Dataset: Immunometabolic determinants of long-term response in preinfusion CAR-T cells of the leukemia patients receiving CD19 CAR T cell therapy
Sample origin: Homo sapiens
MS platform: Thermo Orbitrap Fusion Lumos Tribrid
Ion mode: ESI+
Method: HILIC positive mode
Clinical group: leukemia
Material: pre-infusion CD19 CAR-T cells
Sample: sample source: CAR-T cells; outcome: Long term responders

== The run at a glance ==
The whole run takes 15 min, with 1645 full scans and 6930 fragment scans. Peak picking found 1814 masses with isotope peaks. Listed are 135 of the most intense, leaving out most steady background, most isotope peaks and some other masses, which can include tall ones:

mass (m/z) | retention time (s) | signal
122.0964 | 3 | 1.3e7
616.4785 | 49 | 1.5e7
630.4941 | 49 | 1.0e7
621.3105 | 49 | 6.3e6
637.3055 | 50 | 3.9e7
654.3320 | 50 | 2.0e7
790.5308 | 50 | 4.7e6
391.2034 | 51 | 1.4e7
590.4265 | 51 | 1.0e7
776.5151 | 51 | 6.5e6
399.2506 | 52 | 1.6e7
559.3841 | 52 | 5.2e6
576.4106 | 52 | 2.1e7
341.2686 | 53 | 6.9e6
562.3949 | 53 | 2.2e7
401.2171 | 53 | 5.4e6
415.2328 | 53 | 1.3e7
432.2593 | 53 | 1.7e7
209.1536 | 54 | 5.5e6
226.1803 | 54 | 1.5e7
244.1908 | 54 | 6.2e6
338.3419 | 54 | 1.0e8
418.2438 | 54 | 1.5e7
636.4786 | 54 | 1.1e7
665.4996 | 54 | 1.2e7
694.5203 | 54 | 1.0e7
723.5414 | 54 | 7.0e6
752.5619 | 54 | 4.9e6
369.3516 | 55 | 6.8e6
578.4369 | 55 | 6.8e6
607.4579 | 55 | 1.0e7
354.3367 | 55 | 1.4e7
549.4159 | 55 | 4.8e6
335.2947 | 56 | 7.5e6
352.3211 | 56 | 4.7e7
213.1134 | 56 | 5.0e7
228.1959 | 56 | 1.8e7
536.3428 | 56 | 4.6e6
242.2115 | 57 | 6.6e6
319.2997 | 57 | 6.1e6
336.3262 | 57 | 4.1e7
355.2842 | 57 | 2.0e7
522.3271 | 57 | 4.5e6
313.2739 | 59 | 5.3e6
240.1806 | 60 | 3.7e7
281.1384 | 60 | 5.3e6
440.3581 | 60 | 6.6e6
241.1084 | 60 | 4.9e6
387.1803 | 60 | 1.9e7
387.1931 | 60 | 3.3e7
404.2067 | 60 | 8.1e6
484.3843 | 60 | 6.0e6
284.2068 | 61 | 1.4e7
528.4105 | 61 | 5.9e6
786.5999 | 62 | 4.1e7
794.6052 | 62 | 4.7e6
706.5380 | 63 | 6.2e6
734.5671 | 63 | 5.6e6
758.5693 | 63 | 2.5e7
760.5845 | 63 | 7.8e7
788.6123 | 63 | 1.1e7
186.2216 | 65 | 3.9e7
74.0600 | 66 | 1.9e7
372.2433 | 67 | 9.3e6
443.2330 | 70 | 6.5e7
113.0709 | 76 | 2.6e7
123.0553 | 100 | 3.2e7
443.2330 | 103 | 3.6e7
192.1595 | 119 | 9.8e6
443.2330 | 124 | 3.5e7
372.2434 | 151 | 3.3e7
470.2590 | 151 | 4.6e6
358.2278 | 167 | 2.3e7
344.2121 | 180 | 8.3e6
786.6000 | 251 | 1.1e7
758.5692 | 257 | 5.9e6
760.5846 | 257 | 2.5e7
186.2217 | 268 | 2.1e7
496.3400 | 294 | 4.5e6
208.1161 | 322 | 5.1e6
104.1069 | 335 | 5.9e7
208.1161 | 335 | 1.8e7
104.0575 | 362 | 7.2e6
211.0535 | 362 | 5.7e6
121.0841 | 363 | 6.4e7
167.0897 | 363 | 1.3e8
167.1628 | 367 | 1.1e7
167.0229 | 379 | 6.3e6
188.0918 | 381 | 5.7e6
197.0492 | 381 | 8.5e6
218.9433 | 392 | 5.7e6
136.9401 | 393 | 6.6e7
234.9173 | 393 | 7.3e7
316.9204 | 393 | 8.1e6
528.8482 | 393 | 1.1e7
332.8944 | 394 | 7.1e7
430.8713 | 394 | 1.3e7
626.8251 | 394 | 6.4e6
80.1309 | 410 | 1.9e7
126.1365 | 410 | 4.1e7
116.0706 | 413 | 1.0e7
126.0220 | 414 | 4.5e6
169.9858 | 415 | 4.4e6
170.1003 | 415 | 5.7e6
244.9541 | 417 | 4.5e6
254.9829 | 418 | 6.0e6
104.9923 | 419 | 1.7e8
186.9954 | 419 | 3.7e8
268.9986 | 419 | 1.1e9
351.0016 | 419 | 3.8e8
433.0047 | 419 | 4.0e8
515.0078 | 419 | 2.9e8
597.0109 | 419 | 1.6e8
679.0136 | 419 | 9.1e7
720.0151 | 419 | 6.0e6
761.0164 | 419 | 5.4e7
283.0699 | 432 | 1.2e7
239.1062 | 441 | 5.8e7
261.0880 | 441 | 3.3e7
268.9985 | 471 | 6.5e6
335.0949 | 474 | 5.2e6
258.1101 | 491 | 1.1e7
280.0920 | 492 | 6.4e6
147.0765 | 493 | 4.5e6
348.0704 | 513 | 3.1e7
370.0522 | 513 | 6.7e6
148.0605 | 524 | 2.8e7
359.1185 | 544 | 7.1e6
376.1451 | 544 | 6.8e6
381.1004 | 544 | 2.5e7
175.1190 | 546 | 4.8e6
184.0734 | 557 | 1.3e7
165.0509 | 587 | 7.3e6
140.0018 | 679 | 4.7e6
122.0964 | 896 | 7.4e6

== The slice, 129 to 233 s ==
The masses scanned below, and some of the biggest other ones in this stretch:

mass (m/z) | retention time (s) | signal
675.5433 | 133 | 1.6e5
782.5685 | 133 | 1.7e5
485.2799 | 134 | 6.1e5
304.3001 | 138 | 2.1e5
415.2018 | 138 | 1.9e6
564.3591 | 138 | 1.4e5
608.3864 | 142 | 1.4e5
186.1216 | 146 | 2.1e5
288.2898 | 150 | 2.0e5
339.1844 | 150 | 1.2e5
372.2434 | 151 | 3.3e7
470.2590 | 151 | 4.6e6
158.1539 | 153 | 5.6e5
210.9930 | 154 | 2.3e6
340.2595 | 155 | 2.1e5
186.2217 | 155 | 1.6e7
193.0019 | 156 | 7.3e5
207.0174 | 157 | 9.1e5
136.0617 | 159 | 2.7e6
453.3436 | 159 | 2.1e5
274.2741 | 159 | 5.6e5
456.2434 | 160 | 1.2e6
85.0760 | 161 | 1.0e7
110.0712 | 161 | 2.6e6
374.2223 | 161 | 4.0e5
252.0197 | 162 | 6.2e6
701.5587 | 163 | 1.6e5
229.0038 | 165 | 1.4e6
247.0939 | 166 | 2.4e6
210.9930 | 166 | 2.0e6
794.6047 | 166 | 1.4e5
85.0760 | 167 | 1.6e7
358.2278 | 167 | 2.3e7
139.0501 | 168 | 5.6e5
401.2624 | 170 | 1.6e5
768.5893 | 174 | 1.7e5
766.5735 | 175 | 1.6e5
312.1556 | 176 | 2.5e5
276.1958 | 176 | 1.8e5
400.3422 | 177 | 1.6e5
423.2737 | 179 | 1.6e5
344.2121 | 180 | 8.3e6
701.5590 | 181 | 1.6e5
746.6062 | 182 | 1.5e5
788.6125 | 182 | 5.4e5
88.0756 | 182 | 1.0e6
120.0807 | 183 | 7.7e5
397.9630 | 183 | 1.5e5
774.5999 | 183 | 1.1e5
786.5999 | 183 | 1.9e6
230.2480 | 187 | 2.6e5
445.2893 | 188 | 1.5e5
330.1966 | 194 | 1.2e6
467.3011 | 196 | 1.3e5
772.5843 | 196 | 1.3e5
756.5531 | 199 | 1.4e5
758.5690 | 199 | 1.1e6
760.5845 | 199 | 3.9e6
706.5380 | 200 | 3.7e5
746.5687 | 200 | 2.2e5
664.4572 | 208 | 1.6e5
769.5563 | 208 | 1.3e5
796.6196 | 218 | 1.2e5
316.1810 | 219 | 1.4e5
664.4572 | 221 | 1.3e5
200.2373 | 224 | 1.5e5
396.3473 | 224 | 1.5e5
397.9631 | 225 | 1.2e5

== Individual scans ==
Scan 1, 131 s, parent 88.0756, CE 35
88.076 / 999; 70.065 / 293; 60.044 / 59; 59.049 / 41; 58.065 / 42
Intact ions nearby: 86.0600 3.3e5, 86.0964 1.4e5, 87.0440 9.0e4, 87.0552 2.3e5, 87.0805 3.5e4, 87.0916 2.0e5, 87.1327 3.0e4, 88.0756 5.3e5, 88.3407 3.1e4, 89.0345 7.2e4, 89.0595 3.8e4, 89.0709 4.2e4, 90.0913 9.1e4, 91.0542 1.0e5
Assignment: C4H10NO+; most likely C4H9NO as [M+H]+. No structure assigned. (p = 0.97).
Chance of each structure for C4H9NO [M+H]+: Morpholine, C1COCCN1 0.41; 2-(1-Aziridinyl)ethanol, OCCN1CC1 0.05; not listed 0.54
Assigned peaks: 58.065 C3H8N+; 59.049 C3H7O+; 60.044 C2H6NO+; 70.065 C4H8N+; 88.076 precursor

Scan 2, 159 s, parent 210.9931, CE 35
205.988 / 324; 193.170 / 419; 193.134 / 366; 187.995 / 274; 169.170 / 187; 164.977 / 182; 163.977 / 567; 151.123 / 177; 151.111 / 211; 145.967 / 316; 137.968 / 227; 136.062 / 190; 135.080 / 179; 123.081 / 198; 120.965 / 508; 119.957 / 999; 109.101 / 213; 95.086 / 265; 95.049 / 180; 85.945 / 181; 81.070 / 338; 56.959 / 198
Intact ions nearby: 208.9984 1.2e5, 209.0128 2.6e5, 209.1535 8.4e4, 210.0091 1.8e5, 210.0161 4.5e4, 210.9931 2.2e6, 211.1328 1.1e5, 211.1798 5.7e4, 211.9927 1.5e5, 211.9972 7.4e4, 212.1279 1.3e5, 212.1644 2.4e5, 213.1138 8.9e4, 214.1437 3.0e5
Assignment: Likely inorganic or metal-containing ion. (p = 0.80)

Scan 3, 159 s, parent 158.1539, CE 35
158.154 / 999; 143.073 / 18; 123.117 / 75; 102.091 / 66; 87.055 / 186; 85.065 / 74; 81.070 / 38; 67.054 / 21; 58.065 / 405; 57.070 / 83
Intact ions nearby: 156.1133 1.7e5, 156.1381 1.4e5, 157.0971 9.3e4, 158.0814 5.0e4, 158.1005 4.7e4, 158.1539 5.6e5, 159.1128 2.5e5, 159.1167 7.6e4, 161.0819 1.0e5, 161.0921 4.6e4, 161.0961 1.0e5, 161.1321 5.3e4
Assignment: [M+H]+ of C9H19NO; best candidate, uncertain: 2,2,6,6-Tetramethyl-4-piperidinol, CC1(C)CC(O)CC(C)(C)N1. (p = 0.55).
Chance of each structure for C9H19NO [M+H]+: 2,2,6,6-Tetramethyl-4-piperidinol, CC1(C)CC(O)CC(C)(C)N1 0.55; not listed 0.45
Assigned peaks: 57.070 C4H9+; 58.065 C3H8N+; 67.054 C5H7+; 81.070 C6H9+; 85.065 C5H9O+; 102.091 C5H12NO+; 123.117 C9H15+; 158.154 precursor

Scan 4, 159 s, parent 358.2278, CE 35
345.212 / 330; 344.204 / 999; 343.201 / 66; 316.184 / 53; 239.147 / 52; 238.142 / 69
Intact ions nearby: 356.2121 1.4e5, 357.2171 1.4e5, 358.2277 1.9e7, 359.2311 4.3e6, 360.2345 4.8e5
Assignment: Ion formula probably C24H28N3+. This scan alone may not settle the call. Much of the strong signal is not assigned to this ion.

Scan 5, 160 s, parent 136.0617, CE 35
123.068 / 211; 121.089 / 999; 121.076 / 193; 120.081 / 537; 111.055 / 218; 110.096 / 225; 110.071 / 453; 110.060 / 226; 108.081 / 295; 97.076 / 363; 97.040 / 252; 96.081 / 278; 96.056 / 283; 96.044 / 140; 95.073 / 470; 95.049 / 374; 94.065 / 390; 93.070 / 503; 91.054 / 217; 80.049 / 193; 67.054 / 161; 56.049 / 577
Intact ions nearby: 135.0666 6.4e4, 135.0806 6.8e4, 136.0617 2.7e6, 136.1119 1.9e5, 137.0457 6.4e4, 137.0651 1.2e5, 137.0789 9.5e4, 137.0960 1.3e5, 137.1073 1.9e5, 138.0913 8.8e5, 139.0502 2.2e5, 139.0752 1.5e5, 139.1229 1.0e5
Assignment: Ion formula C5H6N5+; adduct and structure open. This scan alone may not settle the call. Much of the strong signal is not assigned to this ion.

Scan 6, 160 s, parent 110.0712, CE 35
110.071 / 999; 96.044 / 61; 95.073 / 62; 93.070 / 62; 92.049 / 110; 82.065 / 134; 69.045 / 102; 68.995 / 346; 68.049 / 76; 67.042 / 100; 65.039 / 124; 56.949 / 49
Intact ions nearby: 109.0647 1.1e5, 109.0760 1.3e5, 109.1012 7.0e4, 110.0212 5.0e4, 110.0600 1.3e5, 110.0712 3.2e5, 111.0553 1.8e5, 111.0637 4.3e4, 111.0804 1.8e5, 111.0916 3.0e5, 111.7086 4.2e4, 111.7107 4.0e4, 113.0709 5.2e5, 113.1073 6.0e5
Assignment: Ion formula C5H8N3+; adduct and structure open. This scan alone may not settle the call.

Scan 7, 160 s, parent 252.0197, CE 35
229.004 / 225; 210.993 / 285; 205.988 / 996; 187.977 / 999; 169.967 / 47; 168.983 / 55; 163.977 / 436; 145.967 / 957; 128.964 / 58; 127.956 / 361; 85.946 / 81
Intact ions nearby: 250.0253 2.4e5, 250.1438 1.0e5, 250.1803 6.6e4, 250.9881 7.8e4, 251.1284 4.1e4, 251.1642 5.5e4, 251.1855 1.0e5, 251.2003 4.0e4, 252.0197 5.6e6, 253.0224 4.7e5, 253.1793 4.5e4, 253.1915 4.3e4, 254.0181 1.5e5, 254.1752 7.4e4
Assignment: Likely inorganic or metal-containing ion. (p = 0.80)

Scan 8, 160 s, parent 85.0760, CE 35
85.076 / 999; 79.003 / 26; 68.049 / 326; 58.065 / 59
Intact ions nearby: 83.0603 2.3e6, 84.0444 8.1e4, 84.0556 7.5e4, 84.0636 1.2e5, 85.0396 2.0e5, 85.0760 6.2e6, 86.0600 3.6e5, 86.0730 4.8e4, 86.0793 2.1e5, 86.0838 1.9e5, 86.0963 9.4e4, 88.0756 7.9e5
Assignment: C4H9N2+; most likely C4H8N2 as [M+H]+. No structure assigned. (p = 0.73).
Assigned peaks: 58.065 C3H8N+; 68.049 C4H6N+; 85.076 precursor

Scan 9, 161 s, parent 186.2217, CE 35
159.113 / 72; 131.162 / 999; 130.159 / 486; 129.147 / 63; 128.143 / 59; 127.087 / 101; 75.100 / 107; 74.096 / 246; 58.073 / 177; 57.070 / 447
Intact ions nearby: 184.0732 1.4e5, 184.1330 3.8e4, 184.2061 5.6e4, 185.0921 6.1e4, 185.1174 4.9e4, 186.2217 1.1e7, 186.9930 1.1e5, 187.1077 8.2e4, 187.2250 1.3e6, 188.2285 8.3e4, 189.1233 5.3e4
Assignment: Ion formula C12H28N+; adduct and structure open. Much of the strong signal is not assigned to this ion.

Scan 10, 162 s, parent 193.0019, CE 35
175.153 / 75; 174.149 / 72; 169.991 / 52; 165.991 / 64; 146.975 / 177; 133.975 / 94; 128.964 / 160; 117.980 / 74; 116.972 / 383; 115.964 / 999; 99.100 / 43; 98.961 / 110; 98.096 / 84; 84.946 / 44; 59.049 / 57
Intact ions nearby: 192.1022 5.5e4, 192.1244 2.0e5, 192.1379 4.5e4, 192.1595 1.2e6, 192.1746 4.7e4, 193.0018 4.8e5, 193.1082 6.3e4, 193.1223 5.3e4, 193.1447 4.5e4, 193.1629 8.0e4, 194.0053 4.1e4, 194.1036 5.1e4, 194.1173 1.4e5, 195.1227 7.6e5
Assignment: Likely inorganic or metal-containing ion. (p = 0.80)

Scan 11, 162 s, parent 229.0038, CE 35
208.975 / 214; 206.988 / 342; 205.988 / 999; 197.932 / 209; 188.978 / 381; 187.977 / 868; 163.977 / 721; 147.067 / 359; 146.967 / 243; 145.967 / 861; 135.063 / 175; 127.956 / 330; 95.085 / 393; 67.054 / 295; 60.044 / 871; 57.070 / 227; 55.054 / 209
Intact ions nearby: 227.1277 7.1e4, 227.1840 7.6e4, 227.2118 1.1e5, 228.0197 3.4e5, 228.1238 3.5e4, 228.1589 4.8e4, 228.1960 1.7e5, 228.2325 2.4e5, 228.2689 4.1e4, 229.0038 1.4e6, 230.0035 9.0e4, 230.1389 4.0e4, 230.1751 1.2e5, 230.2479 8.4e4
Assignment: Likely inorganic or metal-containing ion. This scan alone may not settle the call. (p = 0.78)

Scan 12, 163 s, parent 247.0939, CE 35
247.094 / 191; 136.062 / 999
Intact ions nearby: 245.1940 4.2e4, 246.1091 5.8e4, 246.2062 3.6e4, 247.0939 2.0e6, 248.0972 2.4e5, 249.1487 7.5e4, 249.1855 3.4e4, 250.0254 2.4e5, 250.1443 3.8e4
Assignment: C10H11N6O2+; most likely C10H10N6O2 as [M+H]+. No structure assigned. (p = 0.83). Class: Imidazopyrimidines.
Chance of each structure for C10H10N6O2 [M+H]+: Nc1ncnc2c1ncn2C1CCC(=O)NC1=O (in silico) 0.14; not listed 0.86
Assigned peaks: 136.062 C5H6N5+; 247.094 precursor

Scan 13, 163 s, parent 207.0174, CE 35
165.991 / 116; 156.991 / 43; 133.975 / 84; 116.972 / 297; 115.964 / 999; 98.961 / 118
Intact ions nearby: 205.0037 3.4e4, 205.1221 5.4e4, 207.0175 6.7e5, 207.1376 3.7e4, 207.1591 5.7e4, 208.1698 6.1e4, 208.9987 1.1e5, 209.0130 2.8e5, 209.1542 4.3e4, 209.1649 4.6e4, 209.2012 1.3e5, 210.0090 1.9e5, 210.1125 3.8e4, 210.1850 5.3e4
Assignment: Likely inorganic or metal-containing ion. (p = 0.80)

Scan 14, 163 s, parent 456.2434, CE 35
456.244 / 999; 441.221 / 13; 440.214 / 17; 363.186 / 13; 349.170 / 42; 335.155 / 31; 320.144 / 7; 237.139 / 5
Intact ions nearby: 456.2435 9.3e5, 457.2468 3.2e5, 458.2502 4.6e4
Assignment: Ion formula probably C32H30N3+. (p = 0.51).
Assigned peaks: 237.139 C16H17N2+; 320.144 C24H18N+; 335.155 C24H19N2+; 349.170 C25H21N2+; 363.186 C26H23N2+; 440.214 C31H26N3+; 441.221 C31H27N3+•; 456.244 precursor

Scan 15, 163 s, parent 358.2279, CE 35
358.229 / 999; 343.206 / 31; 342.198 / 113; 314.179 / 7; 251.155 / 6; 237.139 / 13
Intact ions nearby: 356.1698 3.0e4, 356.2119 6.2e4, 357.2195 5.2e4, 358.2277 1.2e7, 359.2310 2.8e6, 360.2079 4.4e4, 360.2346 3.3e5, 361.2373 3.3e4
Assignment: Ion formula C24H28N3+; adduct and structure open.

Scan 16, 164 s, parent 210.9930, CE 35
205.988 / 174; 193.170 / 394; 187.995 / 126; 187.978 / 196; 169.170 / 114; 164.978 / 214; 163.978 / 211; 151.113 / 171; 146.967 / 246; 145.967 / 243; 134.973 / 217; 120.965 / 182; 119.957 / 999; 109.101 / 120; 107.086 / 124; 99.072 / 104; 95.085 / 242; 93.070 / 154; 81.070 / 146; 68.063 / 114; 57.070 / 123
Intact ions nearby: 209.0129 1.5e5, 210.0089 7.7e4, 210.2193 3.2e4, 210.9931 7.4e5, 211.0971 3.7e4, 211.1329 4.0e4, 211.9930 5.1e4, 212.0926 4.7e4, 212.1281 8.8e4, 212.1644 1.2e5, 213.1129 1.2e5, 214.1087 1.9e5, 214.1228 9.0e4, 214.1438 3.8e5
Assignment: Likely inorganic or metal-containing ion. (p = 0.80)

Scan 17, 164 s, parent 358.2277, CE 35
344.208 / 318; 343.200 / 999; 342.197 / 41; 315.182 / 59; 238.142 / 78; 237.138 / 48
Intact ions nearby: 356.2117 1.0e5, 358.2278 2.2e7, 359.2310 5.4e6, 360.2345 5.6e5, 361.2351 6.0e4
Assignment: Ion formula probably C24H28N3+. Much of the strong signal is not assigned to this ion.

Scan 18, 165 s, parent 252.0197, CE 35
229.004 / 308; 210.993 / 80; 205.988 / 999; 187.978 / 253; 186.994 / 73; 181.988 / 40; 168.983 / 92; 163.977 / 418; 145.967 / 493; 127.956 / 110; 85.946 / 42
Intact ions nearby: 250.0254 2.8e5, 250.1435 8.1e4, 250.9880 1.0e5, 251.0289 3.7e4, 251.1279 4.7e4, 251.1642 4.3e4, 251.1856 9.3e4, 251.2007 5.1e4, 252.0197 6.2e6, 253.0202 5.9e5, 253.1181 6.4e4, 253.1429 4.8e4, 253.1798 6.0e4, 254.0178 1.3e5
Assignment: Likely inorganic or metal-containing ion. (p = 0.80)

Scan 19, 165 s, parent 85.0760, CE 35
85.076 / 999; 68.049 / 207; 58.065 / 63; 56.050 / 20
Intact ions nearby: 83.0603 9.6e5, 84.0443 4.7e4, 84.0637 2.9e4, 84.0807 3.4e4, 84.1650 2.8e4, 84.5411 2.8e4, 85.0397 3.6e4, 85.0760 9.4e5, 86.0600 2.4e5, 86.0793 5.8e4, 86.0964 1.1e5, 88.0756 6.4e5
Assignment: C4H9N2+; most likely C4H8N2 as [M+H]+. No structure assigned. (p = 0.71).
Chance of each structure for C4H8N2 [M+H]+: 4-aminobutanenitrile, N#CCCCN 0.09; 2-methylpropane-1,3-diimine, CC(C=N)C=N 0.04; not listed 0.87
Assigned peaks: 56.050 C3H6N+; 58.065 C3H8N+; 68.049 C4H6N+; 85.076 precursor

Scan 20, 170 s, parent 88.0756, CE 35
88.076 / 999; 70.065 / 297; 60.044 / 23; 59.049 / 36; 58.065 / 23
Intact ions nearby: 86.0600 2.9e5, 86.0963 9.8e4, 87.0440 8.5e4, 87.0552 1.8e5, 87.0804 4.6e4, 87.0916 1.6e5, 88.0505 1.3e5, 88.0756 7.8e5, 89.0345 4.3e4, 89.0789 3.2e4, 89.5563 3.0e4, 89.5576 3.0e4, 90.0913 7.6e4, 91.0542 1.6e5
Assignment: C4H10NO+; most likely C4H9NO as [M+H]+. No structure assigned. (p = 0.97).
Chance of each structure for C4H9NO [M+H]+: Morpholine, C1COCCN1 0.41; 2-(1-Aziridinyl)ethanol, OCCN1CC1 0.05; not listed 0.54
Assigned peaks: 58.065 C3H8N+; 59.049 C3H7O+; 60.044 C2H6NO+; 70.065 C4H8N+; 88.076 precursor

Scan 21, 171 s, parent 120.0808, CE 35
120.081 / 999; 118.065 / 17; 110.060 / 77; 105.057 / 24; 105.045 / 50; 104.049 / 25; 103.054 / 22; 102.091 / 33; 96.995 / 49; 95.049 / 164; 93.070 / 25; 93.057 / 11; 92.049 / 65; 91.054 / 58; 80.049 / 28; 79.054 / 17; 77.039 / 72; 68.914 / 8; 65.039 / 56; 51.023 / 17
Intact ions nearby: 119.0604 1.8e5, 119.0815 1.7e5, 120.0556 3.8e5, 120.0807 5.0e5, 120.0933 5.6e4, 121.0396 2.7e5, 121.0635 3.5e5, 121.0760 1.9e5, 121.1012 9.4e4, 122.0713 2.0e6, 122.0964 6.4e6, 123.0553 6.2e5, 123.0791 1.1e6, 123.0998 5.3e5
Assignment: Ion formula C8H10N+; adduct and structure open. (p = 1.00). Class: Pyridines and derivatives.
Assigned peaks: 51.023 C4H3+; 65.039 C5H5+; 77.039 C6H5+; 79.054 C6H7+; 80.049 C5H6N+; 91.054 C7H7+; 92.049 C6H6N+; 93.070 C7H9+; 103.054 C8H7+; 104.049 C7H6N+; 105.057 C7H7N+•; 120.081 precursor

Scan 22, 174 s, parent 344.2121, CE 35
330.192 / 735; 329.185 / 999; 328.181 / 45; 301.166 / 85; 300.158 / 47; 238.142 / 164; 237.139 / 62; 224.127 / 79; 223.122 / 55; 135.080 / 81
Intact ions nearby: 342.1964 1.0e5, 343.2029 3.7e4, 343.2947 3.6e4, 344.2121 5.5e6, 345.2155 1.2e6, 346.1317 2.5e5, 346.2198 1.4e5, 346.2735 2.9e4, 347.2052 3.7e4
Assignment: Ion formula C23H26N3+; adduct and structure open. This scan alone may not settle the call. Much of the strong signal is not assigned to this ion.

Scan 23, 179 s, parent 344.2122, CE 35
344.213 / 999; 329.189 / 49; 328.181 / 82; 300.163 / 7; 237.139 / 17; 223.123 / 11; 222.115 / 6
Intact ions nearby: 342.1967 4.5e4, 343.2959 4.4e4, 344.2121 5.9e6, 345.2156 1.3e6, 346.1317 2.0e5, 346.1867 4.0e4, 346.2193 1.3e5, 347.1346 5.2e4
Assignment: Ion formula C23H26N3+; adduct and structure open. (p = 1.00).
Assigned peaks: 223.123 C15H15N2+; 237.139 C16H17N2+; 328.181 C22H22N3+; 329.189 C22H23N3+•; 344.213 precursor

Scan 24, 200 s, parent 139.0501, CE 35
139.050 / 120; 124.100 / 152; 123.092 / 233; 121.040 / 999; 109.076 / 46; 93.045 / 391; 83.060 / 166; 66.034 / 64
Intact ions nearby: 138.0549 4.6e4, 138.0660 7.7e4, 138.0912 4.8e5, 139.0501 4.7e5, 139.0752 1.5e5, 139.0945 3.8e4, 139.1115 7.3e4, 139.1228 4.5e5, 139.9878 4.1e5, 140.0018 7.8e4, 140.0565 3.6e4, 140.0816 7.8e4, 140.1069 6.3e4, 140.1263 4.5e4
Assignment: [M+H]+ of C6H6N2O2; best candidate, uncertain: Urocanic acid, O=C(O)C=Cc1cnc[nH]1. (p = 0.53) The spectrum may be mixed.
Chance of each structure for C6H6N2O2 [M+H]+: Urocanic acid, O=C(O)C=Cc1cnc[nH]1 0.53; 2-aminonicotinic acid, Nc1ncccc1C(=O)O 0.09; not listed 0.38
Assigned peaks: 66.034 C4H4N+; 83.060 C4H7N2+; 93.045 C5H5N2+; 121.040 C6H5N2O+; 139.050 precursor

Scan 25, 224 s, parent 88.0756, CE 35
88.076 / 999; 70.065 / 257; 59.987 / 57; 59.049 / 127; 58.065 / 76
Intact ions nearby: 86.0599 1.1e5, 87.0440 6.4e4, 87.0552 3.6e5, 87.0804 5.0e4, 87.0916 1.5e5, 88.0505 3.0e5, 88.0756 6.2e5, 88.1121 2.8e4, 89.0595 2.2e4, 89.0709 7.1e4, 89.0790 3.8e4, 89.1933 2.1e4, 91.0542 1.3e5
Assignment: C4H10NO+; most likely C4H9NO as [M+H]+. No structure assigned. (p = 0.78).
Chance of each structure for C4H9NO [M+H]+: 5-methyl-1,3-oxazolidine, CC1CNCO1 0.12; 3-amino-2-methylprop-2-en-1-ol, CC(=CN)CO 0.06; 1-ethylaziridin-2-ol, CCN1CC1O 0.06; not listed 0.76
Assigned peaks: 58.065 C3H8N+; 59.049 C3H7O+; 70.065 C4H8N+; 88.076 precursor

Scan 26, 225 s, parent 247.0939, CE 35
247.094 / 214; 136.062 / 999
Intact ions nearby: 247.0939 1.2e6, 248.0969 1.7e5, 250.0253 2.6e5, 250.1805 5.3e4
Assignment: C10H11N6O2+; most likely C10H10N6O2 as [M+H]+. No structure assigned. This scan alone may not settle the call. (p = 0.90).
Chance of each structure for C10H10N6O2 [M+H]+: Nc1ncnc2c1ncn2C1CCC(=O)NC1=O (in silico) 0.08; O=C1CCC(C(=O)Nc2ncnc3nc[nH]c23)N1 (in silico) 0.03; not listed 0.89
Assigned peaks: 136.062 C5H6N5+; 247.094 precursor

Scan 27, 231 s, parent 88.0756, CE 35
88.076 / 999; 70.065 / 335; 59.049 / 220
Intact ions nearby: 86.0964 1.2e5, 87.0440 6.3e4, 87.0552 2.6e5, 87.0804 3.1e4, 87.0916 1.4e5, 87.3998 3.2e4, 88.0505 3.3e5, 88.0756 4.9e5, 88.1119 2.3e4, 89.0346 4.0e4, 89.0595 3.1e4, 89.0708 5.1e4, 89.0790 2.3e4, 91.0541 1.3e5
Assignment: Ion formula C4H10NO+; adduct and structure open. This scan alone may not settle the call. (p = 0.97).
Chance of each structure for C4H9NO [M+H]+: 1,2-dimethylaziridin-2-ol, CN1CC1(C)O 0.32; prop-2-enoxymethanamine, C=CCOCN 0.11; cyclopropyloxymethanamine, NCOC1CC1 0.09; 2-(1-Aziridinyl)ethanol, OCCN1CC1 0.04; not listed 0.44
Assigned peaks: 59.049 C3H7O+; 70.065 C4H8N+; 88.076 precursor

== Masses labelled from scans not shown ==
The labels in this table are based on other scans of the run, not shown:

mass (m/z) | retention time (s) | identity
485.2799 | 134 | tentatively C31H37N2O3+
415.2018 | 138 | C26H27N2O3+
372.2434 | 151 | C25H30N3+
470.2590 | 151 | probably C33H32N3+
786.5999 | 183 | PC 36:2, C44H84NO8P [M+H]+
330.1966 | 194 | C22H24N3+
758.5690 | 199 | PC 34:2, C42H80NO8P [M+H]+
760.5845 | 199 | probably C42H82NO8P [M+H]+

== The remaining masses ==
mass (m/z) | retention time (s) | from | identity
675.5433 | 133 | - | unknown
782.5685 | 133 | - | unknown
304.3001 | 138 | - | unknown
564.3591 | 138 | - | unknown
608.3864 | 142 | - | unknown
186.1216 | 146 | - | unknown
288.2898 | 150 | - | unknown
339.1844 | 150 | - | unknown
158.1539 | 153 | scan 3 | tentatively 2,2,6,6-Tetramethyl-4-piperidinol, C9H19NO [M+H]+, usually a lab contaminant
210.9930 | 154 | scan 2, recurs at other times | probably an inorganic or metal-containing ion (perhaps background, or a peak's tail)
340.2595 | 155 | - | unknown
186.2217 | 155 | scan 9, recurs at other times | probably C12H28N+ (the spectrum may be mixed) (perhaps background, or a peak's tail)
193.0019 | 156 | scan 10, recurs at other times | probably an inorganic or metal-containing ion (perhaps background, or a peak's tail)
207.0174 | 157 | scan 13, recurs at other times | probably an inorganic or metal-containing ion (perhaps background, or a peak's tail)
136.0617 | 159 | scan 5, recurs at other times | probably C5H6N5+ (the spectrum may be mixed) (perhaps background, or a peak's tail)
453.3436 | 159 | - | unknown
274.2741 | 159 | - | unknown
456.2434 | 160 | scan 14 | tentatively C32H30N3+
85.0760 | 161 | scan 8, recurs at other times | probably C4H8N2 [M+H]+ (perhaps background, or a peak's tail)
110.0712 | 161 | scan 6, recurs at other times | probably C5H8N3+ (perhaps background, or a peak's tail)
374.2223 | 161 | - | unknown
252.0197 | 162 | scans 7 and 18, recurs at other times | probably an inorganic or metal-containing ion (perhaps background, or a peak's tail)
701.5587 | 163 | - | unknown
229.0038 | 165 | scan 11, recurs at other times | probably an inorganic or metal-containing ion (perhaps background, or a peak's tail)
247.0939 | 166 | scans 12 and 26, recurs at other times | probably C10H10N6O2 [M+H]+ (perhaps background, or a peak's tail)
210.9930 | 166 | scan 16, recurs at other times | probably an inorganic or metal-containing ion (perhaps background, or a peak's tail)
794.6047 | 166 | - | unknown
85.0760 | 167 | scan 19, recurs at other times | probably C4H8N2 [M+H]+ (perhaps background, or a peak's tail)
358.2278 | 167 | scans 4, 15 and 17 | tentatively C24H28N3+ (the spectrum may be mixed)
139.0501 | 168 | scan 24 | tentatively Urocanic acid, C6H6N2O2 [M+H]+ (the spectrum may be mixed)
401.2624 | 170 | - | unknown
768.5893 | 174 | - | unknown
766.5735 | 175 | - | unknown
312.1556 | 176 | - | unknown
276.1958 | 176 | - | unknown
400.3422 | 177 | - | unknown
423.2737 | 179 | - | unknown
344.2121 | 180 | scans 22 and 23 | probably C23H26N3+ (the spectrum may be mixed)
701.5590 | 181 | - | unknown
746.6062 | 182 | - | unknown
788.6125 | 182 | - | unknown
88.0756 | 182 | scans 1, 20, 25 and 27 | probably C4H9NO [M+H]+
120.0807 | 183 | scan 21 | C8H10N+
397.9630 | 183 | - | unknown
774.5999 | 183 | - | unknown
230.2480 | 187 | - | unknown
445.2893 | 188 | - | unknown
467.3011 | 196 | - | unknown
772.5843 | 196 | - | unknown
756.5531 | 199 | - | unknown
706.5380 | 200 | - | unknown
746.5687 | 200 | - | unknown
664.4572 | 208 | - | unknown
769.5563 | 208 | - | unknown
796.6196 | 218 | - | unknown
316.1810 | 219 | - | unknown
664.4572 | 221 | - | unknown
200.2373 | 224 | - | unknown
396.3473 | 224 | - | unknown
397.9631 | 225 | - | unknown